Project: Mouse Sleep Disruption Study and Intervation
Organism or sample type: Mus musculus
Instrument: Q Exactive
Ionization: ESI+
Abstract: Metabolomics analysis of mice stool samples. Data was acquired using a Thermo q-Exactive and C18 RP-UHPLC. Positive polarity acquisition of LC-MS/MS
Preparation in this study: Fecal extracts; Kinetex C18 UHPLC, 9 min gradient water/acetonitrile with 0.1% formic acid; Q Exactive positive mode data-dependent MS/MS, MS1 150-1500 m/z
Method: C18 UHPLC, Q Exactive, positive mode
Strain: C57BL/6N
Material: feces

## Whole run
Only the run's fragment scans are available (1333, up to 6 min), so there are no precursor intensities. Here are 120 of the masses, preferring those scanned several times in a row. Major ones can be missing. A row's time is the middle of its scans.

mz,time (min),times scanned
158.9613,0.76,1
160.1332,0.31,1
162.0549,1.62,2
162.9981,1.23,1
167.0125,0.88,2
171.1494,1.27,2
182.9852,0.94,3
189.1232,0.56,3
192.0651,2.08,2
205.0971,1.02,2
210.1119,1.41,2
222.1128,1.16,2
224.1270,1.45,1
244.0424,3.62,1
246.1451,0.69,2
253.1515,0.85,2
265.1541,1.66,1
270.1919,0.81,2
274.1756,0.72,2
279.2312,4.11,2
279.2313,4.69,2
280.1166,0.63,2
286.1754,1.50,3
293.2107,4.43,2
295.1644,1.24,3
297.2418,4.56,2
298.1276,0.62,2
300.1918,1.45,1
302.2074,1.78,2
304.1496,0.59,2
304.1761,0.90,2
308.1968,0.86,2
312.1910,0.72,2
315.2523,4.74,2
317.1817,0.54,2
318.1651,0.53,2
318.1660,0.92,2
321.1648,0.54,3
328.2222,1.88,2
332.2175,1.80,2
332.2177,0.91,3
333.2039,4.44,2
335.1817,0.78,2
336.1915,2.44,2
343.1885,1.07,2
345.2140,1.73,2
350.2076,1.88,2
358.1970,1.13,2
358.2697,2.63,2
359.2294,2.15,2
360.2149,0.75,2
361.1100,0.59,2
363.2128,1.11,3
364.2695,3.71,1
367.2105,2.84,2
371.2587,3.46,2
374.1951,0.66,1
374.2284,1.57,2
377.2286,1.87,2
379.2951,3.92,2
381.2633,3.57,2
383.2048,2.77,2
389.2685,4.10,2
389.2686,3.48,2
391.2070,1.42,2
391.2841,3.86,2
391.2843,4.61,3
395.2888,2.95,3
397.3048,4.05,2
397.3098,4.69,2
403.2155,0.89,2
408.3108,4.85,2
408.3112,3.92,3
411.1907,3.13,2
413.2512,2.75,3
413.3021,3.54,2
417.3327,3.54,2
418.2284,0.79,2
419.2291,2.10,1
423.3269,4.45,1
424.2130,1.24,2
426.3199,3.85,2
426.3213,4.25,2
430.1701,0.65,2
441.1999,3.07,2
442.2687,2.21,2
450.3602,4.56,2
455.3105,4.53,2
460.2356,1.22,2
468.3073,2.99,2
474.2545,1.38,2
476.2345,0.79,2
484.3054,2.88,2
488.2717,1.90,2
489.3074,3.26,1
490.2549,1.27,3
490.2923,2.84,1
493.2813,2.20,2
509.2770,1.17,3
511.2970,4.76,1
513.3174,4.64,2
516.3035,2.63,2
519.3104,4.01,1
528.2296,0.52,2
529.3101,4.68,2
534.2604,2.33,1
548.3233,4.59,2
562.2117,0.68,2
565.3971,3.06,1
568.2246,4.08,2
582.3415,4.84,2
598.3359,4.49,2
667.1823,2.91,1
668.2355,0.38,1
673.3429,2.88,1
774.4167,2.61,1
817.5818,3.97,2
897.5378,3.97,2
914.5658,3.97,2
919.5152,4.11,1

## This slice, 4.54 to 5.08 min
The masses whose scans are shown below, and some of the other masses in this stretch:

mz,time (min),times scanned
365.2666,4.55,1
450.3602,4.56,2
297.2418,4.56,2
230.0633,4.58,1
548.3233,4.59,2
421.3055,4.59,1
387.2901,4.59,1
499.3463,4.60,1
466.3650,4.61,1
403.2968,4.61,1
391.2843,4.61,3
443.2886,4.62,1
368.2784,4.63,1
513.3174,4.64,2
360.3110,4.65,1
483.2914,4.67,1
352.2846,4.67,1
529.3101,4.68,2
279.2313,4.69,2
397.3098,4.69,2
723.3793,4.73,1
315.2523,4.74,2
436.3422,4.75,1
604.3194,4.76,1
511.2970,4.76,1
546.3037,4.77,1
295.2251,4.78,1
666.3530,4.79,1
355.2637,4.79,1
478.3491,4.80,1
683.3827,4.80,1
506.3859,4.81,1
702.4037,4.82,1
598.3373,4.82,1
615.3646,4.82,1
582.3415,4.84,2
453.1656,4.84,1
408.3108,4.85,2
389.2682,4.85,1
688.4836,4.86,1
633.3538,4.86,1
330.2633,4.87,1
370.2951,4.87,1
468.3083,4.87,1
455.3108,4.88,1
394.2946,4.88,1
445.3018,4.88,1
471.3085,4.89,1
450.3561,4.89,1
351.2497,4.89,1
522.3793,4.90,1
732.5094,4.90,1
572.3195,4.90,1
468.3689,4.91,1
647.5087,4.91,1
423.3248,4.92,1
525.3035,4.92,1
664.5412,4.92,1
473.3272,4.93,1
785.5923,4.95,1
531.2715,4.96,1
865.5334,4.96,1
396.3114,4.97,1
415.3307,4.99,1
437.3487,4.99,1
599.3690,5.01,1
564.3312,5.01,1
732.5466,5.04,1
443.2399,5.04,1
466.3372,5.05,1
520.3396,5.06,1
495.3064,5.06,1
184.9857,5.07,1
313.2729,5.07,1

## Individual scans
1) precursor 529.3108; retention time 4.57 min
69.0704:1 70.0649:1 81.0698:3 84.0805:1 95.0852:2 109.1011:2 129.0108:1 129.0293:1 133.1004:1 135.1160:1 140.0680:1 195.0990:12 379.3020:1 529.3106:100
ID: Low-mass fragments fit 135.1160 C10H15+, 133.1004 C10H13+, 109.1011 C8H13+, 95.0852 C7H11+, 84.0805 C5H10N+, 81.0698 C6H9+, 70.0649 C4H8N+, 69.0704 C5H9+. No confident formula. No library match.

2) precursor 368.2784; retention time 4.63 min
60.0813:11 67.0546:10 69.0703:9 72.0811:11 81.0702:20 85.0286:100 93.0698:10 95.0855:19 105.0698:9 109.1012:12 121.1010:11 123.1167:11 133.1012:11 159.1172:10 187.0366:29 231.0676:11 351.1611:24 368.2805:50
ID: Composition C21H38NO4+; not identified further. (p = 1.00). Class: Fatty Acyls.
Fragment ions:
- m/z 368.2805 precursor
- m/z 159.1172 C12H15+
- m/z 133.1012 C10H13+
- m/z 123.1167 C9H15+
- m/z 121.1010 C9H13+
- m/z 109.1012 C8H13+
- m/z 105.0698 C8H9+
- m/z 95.0855 C7H11+
- m/z 93.0698 C7H9+
- m/z 85.0286 C4H5O2+
- m/z 81.0702 C6H9+
- m/z 72.0811 C4H10N+
- m/z 69.0703 C5H9+
- m/z 67.0546 C5H7+
- m/z 60.0813 C3H10N+

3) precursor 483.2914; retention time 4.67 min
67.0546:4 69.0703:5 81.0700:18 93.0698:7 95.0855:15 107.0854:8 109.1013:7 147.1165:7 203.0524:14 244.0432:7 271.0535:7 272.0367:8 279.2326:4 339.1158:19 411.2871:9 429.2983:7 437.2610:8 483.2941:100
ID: Low-mass fragments fit 147.1165 C11H15+, 109.1013 C8H13+, 107.0854 C8H11+, 95.0855 C7H11+, 93.0698 C7H9+, 81.0700 C6H9+, 69.0703 C5H9+, 67.0546 C5H7+. No confident formula. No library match.

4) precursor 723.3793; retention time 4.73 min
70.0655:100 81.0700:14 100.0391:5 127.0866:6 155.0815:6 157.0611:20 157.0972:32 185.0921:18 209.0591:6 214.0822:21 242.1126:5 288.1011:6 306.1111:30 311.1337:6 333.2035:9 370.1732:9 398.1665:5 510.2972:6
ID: Low-mass fragments fit 157.0972 C7H13N2O2+, 127.0866 C6H11N2O+, 100.0391 C4H6NO2+, 81.0700 C6H9+, 70.0655 C4H8N+. Often a marker: 70.0655 (proline immonium); isomers are possible. No confident formula. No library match.

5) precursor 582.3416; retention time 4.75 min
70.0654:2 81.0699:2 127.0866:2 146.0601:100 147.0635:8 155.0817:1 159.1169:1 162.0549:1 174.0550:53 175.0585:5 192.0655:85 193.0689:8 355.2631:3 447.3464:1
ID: Ion formula probably C34H48NO7+. (p = 0.51).
Fragment ions:
- m/z 192.0655 C10H10NO3+
- m/z 174.0550 C10H8NO2+
- m/z 146.0601 C9H8NO+

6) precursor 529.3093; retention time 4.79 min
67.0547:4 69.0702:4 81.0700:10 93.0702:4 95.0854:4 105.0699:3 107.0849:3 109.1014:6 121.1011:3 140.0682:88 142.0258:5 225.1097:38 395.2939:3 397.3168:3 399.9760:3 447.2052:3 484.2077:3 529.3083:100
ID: Low-mass fragments fit 109.1014 C8H13+, 81.0700 C6H9+. No confident formula. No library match.

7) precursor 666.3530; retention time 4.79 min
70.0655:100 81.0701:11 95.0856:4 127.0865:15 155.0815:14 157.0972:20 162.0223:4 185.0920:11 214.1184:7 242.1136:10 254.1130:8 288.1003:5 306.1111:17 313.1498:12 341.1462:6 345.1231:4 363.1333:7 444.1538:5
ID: Ion formula probably C32H52N5O8S+. (p = 0.51).
Fragment ions:
- m/z 444.1538 C17H26N5O7S+
- m/z 341.1462 C14H21N4O6+
- m/z 254.1130 C11H16N3O4+
- m/z 242.1136 C10H16N3O4+
- m/z 214.1184 C9H16N3O3+
- m/z 185.0920 C8H13N2O3+
- m/z 162.0223 C5H8NO3S+
- m/z 157.0972 C7H13N2O2+
- m/z 155.0815 C7H11N2O2+
- m/z 127.0865 C6H11N2O+
- m/z 95.0856 C7H11+
- m/z 81.0701 C6H9+
- m/z 70.0655 C4H8N+

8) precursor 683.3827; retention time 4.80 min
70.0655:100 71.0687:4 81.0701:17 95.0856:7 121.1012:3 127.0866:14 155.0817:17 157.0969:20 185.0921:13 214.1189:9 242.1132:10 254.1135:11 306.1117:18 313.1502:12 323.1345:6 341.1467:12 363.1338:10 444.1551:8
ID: Low-mass fragments fit 155.0817 C7H11N2O2+, 95.0856 C7H11+, 81.0701 C6H9+, 70.0655 C4H8N+. Often a marker: 70.0655 (proline immonium); isomers are possible. No confident formula. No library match.

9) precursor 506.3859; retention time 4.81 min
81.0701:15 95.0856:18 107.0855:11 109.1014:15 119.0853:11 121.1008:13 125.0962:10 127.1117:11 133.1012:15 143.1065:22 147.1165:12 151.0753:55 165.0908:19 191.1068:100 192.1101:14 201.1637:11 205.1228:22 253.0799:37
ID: Ion C30H52NO5+, likely [M+NH4]+ of C30H48O5; structure open. (p = 0.84).
Fragment ions:
- m/z 205.1228 C13H17O2+
- m/z 201.1637 C15H21+
- m/z 191.1068 C12H15O2+
- m/z 165.0908 C10H13O2+
- m/z 151.0753 C9H11O2+
- m/z 147.1165 C11H15+
- m/z 143.1065 C8H15O2+
- m/z 133.1012 C10H13+
- m/z 127.1117 C8H15O+
- m/z 125.0962 C8H13O+
- m/z 121.1008 C9H13+
- m/z 119.0853 C9H11+
- m/z 109.1014 C8H13+
- m/z 107.0855 C8H11+
- m/z 95.0856 C7H11+
- m/z 81.0701 C6H9+

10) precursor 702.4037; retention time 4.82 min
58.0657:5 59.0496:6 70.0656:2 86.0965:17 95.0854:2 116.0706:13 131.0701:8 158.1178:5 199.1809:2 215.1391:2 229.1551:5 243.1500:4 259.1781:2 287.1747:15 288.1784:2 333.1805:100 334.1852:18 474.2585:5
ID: Low-mass fragments fit 116.0706 C5H10NO2+, 86.0965 C5H12N+, 59.0496 C3H7O+, 58.0657 C3H8N+. No confident formula. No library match.

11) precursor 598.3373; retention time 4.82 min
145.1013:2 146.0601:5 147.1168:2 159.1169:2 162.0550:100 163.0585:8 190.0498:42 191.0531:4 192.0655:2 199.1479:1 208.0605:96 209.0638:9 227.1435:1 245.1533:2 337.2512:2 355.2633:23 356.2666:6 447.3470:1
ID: No confident formula. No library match. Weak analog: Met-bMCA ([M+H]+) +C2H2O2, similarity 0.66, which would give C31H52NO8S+.

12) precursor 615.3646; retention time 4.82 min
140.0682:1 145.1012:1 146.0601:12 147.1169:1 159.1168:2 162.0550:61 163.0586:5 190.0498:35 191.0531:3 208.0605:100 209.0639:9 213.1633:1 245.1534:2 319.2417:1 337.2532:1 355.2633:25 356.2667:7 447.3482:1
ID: Ion formula probably C34H51N2O8+. (p = 0.65).
Fragment ions:
- m/z 355.2633 C24H35O2+
- m/z 208.0605 C10H10NO4+
- m/z 190.0498 C10H8NO3+
- m/z 162.0550 C9H8NO2+
- m/z 146.0601 C9H8NO+

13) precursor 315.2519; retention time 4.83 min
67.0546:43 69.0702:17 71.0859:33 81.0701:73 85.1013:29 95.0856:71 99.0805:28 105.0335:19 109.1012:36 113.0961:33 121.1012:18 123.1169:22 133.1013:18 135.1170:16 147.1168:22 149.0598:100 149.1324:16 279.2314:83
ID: Composition C18H35O4+; not identified further. This ion alone may not settle the call. (p = 0.92).
Fragment ions:
- m/z 279.2314 C18H31O2+ loss of 2 H2O
- m/z 149.1324 C11H17+
- m/z 147.1168 C11H15+
- m/z 135.1170 C10H15+
- m/z 133.1013 C10H13+
- m/z 123.1169 C9H15+
- m/z 121.1012 C9H13+
- m/z 113.0961 C7H13O+
- m/z 109.1012 C8H13+
- m/z 105.0335 C7H5O+
- m/z 99.0805 C6H11O+
- m/z 95.0856 C7H11+
- m/z 85.1013 C6H13+
- m/z 81.0701 C6H9+
- m/z 71.0859 C5H11+
- m/z 69.0702 C5H9+
- m/z 67.0546 C5H7+

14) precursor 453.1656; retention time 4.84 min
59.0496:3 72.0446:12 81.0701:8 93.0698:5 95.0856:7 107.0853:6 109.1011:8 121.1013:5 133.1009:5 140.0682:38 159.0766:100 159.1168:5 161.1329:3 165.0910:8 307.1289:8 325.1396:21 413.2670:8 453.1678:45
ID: Low-mass fragments fit 159.0766 C6H11N2O3+, 109.1011 C8H13+, 107.0853 C8H11+, 95.0856 C7H11+, 81.0701 C6H9+, 72.0446 C3H6NO+. No confident formula. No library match.

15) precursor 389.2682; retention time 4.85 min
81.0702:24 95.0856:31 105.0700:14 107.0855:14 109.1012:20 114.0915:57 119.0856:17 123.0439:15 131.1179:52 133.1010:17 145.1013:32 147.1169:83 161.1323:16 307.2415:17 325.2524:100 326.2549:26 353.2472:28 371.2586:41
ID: Ion C24H37O4+, likely [M+H]+ of C24H36O4; structure open. (p = 0.72). Class: Steroids and steroid derivatives.
Fragment ions:
- m/z 371.2586 C24H35O3+ loss of H2O
- m/z 353.2472 C24H33O2+ loss of 2 H2O
- m/z 325.2524 C23H33O+ loss of CH2O2 + H2O
- m/z 307.2415 C23H31+
- m/z 161.1323 C12H17+
- m/z 147.1169 C11H15+
- m/z 145.1013 C11H13+
- m/z 133.1010 C10H13+
- m/z 123.0439 C7H7O2+
- m/z 119.0856 C9H11+
- m/z 109.1012 C8H13+
- m/z 107.0855 C8H11+
- m/z 105.0700 C8H9+
- m/z 95.0856 C7H11+
- m/z 81.0702 C6H9+
Structure candidates for C24H36O4 [M+H]+, most likely first:
- 3,12-Diketocholanic acid, CC(CCC(=O)O)C1CCC2C3CCC4CC(=O)CCC4(C)C3CC(=O)C12C (0.43)
- 3,6-Diketocholanic acid, CC(CCC(=O)O)C1CCC2C3CC(=O)C4CC(=O)CCC4(C)C3CCC12C (0.03)
- 3beta-Hydroxy-19-oxochol-5-en-24-oic Acid, CC(CCC(=O)O)C1CCC2C3CC=C4CC(O)CCC4(C=O)C3CCC12C (0.03)
- none of these (0.51)

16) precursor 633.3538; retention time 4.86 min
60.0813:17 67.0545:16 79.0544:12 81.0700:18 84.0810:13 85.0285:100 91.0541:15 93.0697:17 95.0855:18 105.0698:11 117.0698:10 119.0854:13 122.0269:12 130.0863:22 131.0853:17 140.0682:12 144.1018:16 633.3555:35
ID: Low-mass fragments fit 131.0853 C10H11+, 130.0863 C6H12NO2+, 119.0854 C9H11+, 117.0698 C9H9+, 105.0698 C8H9+, 95.0855 C7H11+, 93.0697 C7H9+, 91.0541 C7H7+, 85.0285 C4H5O2+, 84.0810 C5H10N+, 81.0700 C6H9+, 79.0544 C6H7+, 67.0545 C5H7+, 60.0813 C3H10N+. Often a marker: 85.0285 (the acylcarnitine marker); isomers are possible. No confident formula. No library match.

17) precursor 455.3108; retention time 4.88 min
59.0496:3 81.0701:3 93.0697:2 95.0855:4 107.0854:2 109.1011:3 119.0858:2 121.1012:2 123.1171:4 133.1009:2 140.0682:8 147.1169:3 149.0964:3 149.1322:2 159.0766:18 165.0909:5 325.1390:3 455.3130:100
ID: Low-mass fragments fit 159.0766 C6H11N2O3+, 149.1322 C11H17+, 149.0964 C10H13O+, 147.1169 C11H15+, 133.1009 C10H13+, 123.1171 C9H15+, 121.1012 C9H13+, 119.0858 C9H11+, 109.1011 C8H13+, 107.0854 C8H11+, 95.0855 C7H11+, 93.0697 C7H9+, 81.0701 C6H9+, 59.0496 C3H7O+. No confident formula. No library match.

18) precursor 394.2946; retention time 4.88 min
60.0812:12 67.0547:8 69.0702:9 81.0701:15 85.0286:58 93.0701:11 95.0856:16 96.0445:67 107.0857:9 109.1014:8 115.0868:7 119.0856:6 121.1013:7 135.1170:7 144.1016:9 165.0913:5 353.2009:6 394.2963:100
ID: Ion formula probably C23H40NO4+. This scan alone may not settle the call. (p = 0.77).
Fragment ions:
- m/z 394.2963 precursor
- m/z 165.0913 C10H13O2+
- m/z 144.1016 C7H14NO2+
- m/z 135.1170 C10H15+
- m/z 121.1013 C9H13+
- m/z 119.0856 C9H11+
- m/z 109.1014 C8H13+
- m/z 107.0857 C8H11+
- m/z 96.0445 C5H6NO+
- m/z 95.0856 C7H11+
- m/z 93.0701 C7H9+
- m/z 85.0286 C4H5O2+
- m/z 81.0701 C6H9+
- m/z 69.0702 C5H9+
- m/z 67.0547 C5H7+
- m/z 60.0812 C3H10N+

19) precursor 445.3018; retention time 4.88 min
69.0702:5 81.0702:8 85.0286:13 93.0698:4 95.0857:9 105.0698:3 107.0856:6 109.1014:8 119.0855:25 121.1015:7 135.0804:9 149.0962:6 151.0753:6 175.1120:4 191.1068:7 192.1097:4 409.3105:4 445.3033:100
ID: Ion formula probably C24H42N2NaO4+. This ion alone may not settle the call. (p = 0.65).
Fragment ions:
- m/z 445.3033 precursor
- m/z 191.1068 C12H15O2+
- m/z 175.1120 C12H15O+
- m/z 151.0753 C9H11O2+
- m/z 149.0962 C10H13O+
- m/z 135.0804 C9H11O+
- m/z 121.1015 C9H13+
- m/z 119.0855 C9H11+
- m/z 109.1014 C8H13+
- m/z 107.0856 C8H11+
- m/z 105.0698 C8H9+
- m/z 95.0857 C7H11+
- m/z 93.0698 C7H9+
- m/z 85.0286 C4H5O2+
- m/z 81.0702 C6H9+
- m/z 69.0702 C5H9+

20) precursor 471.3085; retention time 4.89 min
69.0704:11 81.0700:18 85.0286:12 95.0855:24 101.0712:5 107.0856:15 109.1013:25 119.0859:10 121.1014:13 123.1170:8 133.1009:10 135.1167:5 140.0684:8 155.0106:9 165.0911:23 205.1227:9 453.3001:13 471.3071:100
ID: Losses from the precursor: H2O to 453.3001. Low-mass fragments fit 135.1167 C10H15+, 133.1009 C10H13+, 123.1170 C9H15+, 121.1014 C9H13+, 119.0859 C9H11+, 109.1013 C8H13+, 107.0856 C8H11+, 101.0712 C4H9N2O+, 95.0855 C7H11+, 85.0286 C4H5O2+, 81.0700 C6H9+, 69.0704 C5H9+. No confident formula. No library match.

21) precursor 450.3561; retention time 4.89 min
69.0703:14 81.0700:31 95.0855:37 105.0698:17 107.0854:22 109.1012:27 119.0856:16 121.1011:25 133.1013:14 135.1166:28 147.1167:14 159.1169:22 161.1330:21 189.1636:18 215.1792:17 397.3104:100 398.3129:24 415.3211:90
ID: Ion C27H48NO4+, likely [M+NH4]+ of C27H44O4; structure open. (p = 0.78). Class: Steroids and steroid derivatives.
Fragment ions:
- m/z 415.3211 C27H43O3+ loss of H2O + NH3
- m/z 397.3104 C27H41O2+ loss of 2 H2O + NH3
- m/z 215.1792 C16H23+
- m/z 189.1636 C14H21+
- m/z 161.1330 C12H17+
- m/z 159.1169 C12H15+
- m/z 147.1167 C11H15+
- m/z 135.1166 C10H15+
- m/z 133.1013 C10H13+
- m/z 121.1011 C9H13+
- m/z 119.0856 C9H11+
- m/z 109.1012 C8H13+
- m/z 107.0854 C8H11+
- m/z 105.0698 C8H9+
- m/z 95.0855 C7H11+
- m/z 81.0700 C6H9+
- m/z 69.0703 C5H9+

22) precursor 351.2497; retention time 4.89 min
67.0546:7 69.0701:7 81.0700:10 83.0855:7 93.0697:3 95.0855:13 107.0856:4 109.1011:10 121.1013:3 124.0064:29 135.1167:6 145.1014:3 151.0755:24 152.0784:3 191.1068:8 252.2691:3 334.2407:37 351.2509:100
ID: Ion C19H36NaO4+, likely [M+Na]+ of C19H36O4; structure open. This ion alone may not settle the call. (p = 0.77).
Fragment ions:
- m/z 351.2509 precursor
- m/z 151.0755 C9H11O2+
- m/z 145.1014 C11H13+
- m/z 135.1167 C10H15+
- m/z 121.1013 C9H13+
- m/z 109.1011 C8H13+
- m/z 107.0856 C8H11+
- m/z 95.0855 C7H11+
- m/z 93.0697 C7H9+
- m/z 83.0855 C6H11+
- m/z 81.0700 C6H9+
- m/z 69.0701 C5H9+
- m/z 67.0546 C5H7+

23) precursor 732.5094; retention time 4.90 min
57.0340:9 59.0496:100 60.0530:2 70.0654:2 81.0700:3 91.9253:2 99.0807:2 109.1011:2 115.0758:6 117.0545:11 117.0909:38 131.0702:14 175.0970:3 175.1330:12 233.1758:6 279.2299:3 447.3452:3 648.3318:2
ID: Ion formula probably C35H74NO14+. (p = 0.57).
Fragment ions:
- m/z 233.1758 C12H25O4+
- m/z 175.1330 C9H19O3+
- m/z 131.0702 C6H11O3+
- m/z 117.0909 C6H13O2+
- m/z 117.0545 C5H9O3+
- m/z 115.0758 C6H11O2+
- m/z 59.0496 C3H7O+
- m/z 57.0340 C3H5O+
Structure candidates for C35H70O14 [M+NH4]+, most likely first:
- CC(O)COC(C)COC(C)COC(C)COC(C)COC(C)COC(C)COC(C)COC(C)COC(C)COC(C)COCC(=O)O (in silico) (0.10)
- none of these (0.90)

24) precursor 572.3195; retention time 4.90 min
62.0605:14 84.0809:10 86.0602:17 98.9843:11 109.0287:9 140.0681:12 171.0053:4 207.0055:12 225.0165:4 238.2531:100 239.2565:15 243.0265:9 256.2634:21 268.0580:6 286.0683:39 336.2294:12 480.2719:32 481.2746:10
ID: Low-mass fragments fit 109.0287 C6H5O2+, 86.0602 C4H8NO+, 84.0809 C5H10N+, 62.0605 C2H8NO+. Candidate ion formulas, none certain: C30H47NNaO8+, score 0.15. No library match.

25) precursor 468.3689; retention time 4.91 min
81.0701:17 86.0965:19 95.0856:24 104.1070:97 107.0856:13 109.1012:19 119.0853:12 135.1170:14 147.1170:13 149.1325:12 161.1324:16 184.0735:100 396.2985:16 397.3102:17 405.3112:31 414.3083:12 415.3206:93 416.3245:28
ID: Low-mass fragments fit 161.1324 C12H17+, 149.1325 C11H17+, 147.1170 C11H15+, 135.1170 C10H15+, 119.0853 C9H11+, 109.1012 C8H13+, 107.0856 C8H11+, 104.1070 C5H14NO+, 95.0856 C7H11+, 86.0965 C5H12N+, 81.0701 C6H9+. Often a marker: 104.1070 (choline); isomers are possible. No confident formula. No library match.

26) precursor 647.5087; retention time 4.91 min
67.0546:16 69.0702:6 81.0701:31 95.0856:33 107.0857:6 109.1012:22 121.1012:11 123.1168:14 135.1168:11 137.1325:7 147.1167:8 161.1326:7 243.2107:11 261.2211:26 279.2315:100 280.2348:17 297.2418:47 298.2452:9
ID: Ion formula probably C36H71O9+. This ion alone may not settle the call. (p = 0.87).
Fragment ions:
- m/z 297.2418 C18H33O3+
- m/z 279.2315 C18H31O2+
- m/z 261.2211 C18H29O+
- m/z 243.2107 C18H27+
- m/z 161.1326 C12H17+
- m/z 147.1167 C11H15+
- m/z 137.1325 C10H17+
- m/z 135.1168 C10H15+
- m/z 123.1168 C9H15+
- m/z 121.1012 C9H13+
- m/z 109.1012 C8H13+
- m/z 107.0857 C8H11+
- m/z 95.0856 C7H11+
- m/z 81.0701 C6H9+
- m/z 69.0702 C5H9+
- m/z 67.0546 C5H7+

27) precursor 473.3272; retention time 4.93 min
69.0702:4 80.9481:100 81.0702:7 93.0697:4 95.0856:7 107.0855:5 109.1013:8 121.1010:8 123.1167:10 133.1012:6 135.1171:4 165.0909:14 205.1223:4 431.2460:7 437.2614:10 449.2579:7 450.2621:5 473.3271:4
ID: Composition C29H45O5+; not identified further. This scan alone may not settle the call. Much of the strong signal is not assigned to this ion.

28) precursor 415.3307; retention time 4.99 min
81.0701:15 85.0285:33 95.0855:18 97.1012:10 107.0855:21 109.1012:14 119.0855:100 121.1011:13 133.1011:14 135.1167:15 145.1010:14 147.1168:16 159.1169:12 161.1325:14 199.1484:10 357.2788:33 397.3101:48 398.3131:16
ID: Low-mass fragments fit 161.1325 C12H17+, 159.1169 C12H15+, 147.1168 C11H15+, 145.1010 C11H13+, 135.1167 C10H15+, 133.1011 C10H13+, 121.1011 C9H13+, 119.0855 C9H11+, 109.1012 C8H13+, 107.0855 C8H11+, 97.1012 C7H13+, 95.0855 C7H11+, 85.0285 C4H5O2+, 81.0701 C6H9+. No confident formula. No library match.

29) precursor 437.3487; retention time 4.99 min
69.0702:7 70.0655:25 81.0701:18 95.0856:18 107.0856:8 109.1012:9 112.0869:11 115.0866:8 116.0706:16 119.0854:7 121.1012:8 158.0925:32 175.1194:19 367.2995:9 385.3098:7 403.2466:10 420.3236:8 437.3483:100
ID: Likely the lipid FA 18:2 amide of arginine (C24H44N4O3, [M+H]+). (p = 0.80).
Fragment ions:
- m/z 437.3483 precursor
- m/z 420.3236 C24H42N3O3+ loss of NH3
- m/z 385.3098 C24H39N3O+•
- m/z 367.2995 C24H37N3+•
- m/z 175.1194 C6H15N4O2+
- m/z 158.0925 C6H12N3O2+
- m/z 121.1012 C9H13+
- m/z 119.0854 C9H11+
- m/z 116.0706 C5H10NO2+
- m/z 115.0866 C5H11N2O+
- m/z 112.0869 C5H10N3+
- m/z 109.1012 C8H13+
- m/z 107.0856 C8H11+
- m/z 95.0856 C7H11+
- m/z 81.0701 C6H9+
- m/z 70.0655 C4H8N+
- m/z 69.0702 C5H9+

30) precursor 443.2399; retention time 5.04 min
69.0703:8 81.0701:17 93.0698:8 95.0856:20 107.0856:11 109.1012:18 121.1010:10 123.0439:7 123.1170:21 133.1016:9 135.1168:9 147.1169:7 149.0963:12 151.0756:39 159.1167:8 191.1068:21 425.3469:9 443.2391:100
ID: Low-mass fragments fit 159.1167 C12H15+, 149.0963 C10H13O+, 147.1169 C11H15+, 135.1168 C10H15+, 133.1016 C10H13+, 123.1170 C9H15+, 121.1010 C9H13+, 109.1012 C8H13+, 107.0856 C8H11+, 95.0856 C7H11+, 93.0698 C7H9+, 81.0701 C6H9+, 69.0703 C5H9+. Candidate ion formulas, none certain: C21H35N2O8+, score 0.10. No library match.

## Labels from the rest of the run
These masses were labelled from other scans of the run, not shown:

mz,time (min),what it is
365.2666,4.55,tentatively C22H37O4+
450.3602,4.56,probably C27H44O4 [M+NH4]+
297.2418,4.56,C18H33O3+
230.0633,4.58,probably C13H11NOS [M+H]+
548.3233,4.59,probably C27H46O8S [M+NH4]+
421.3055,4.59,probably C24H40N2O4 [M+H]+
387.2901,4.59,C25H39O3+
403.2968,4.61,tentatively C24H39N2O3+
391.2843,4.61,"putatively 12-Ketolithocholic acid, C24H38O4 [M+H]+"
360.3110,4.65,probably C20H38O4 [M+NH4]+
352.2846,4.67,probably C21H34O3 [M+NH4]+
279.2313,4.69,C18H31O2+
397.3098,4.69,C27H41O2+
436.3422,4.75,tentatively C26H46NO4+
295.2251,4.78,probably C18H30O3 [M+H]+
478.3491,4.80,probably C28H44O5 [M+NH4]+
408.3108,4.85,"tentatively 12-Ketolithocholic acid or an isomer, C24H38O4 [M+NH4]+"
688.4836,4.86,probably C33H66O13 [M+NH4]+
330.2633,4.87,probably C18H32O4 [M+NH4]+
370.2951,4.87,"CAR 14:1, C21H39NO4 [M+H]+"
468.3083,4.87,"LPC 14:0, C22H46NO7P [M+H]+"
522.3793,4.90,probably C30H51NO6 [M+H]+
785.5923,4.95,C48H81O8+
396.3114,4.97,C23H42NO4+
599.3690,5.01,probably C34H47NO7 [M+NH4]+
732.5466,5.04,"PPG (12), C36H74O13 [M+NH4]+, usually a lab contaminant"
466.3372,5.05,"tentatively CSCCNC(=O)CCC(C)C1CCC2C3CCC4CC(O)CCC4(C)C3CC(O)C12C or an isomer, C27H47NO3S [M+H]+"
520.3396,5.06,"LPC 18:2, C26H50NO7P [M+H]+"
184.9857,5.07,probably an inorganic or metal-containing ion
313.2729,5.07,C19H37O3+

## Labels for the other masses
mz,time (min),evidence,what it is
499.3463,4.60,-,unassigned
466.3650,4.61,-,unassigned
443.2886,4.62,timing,probably [M+Na]+ of the molecule that gives 421.3055 (C24H40N2O4)
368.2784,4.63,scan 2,C21H38NO4+
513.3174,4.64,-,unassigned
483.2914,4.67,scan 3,unassigned
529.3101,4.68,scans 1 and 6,unassigned
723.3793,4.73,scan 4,unassigned
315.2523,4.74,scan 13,probably C18H35O4+
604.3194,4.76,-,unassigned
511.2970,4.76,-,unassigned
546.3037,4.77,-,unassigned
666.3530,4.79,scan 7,tentatively C32H52N5O8S+
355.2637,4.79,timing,probably [M+H-2H2O]+ of the molecule that gives 408.3108 (tentatively 12-Ketolithocholic acid or an isomer)
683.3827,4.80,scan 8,unassigned
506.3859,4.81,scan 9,probably C30H48O5 [M+NH4]+
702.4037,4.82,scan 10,unassigned
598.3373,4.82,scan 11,unassigned
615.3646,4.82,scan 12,tentatively C34H51N2O8+
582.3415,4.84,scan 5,tentatively C34H48NO7+
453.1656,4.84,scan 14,unassigned
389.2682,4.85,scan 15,probably C24H36O4 [M+H]+
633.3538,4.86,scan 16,unassigned
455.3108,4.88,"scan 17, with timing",probably [M+Na]+ of the molecule that gives 450.3561 (C27H44O4)
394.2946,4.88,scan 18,tentatively C23H40NO4+
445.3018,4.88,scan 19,tentatively C24H42N2NaO4+
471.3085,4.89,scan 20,unassigned
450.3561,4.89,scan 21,probably C27H44O4 [M+NH4]+
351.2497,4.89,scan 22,probably C19H36O4 [M+Na]+
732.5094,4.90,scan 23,tentatively C35H74NO14+
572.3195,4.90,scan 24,unassigned
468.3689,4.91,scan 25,unassigned
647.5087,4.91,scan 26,tentatively C36H71O9+
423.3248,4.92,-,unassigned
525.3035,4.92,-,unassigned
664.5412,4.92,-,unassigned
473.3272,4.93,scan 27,probably C29H45O5+ (the spectrum may be mixed)
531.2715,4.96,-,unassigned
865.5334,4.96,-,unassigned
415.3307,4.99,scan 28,unassigned
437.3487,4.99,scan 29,"likely FA 18:2 amide of arginine, C24H44N4O3 [M+H]+"
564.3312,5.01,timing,probably [M+H-H2O]+ of the molecule that gives 599.3690 (C34H47NO7)
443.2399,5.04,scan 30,unassigned
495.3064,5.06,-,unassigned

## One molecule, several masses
- At 4.59 min, 2 masses probably come from one molecule, C24H40N2O4: 421.3055 [M+H]+ and 443.2886 [M+Na]+.
- At 4.85 min, 2 masses probably come from one molecule, tentatively 12-Ketolithocholic acid or an isomer (C24H38O4): 408.3108 [M+NH4]+ and 355.2637 [M+H-2H2O]+.
- At 4.89 min, 2 masses probably come from one molecule, C27H44O4: 450.3561 [M+NH4]+ and 455.3108 [M+Na]+.
- At 5.01 min, 2 masses probably come from one molecule, C34H47NO7: 599.3690 [M+NH4]+ and 564.3312 [M+H-H2O]+.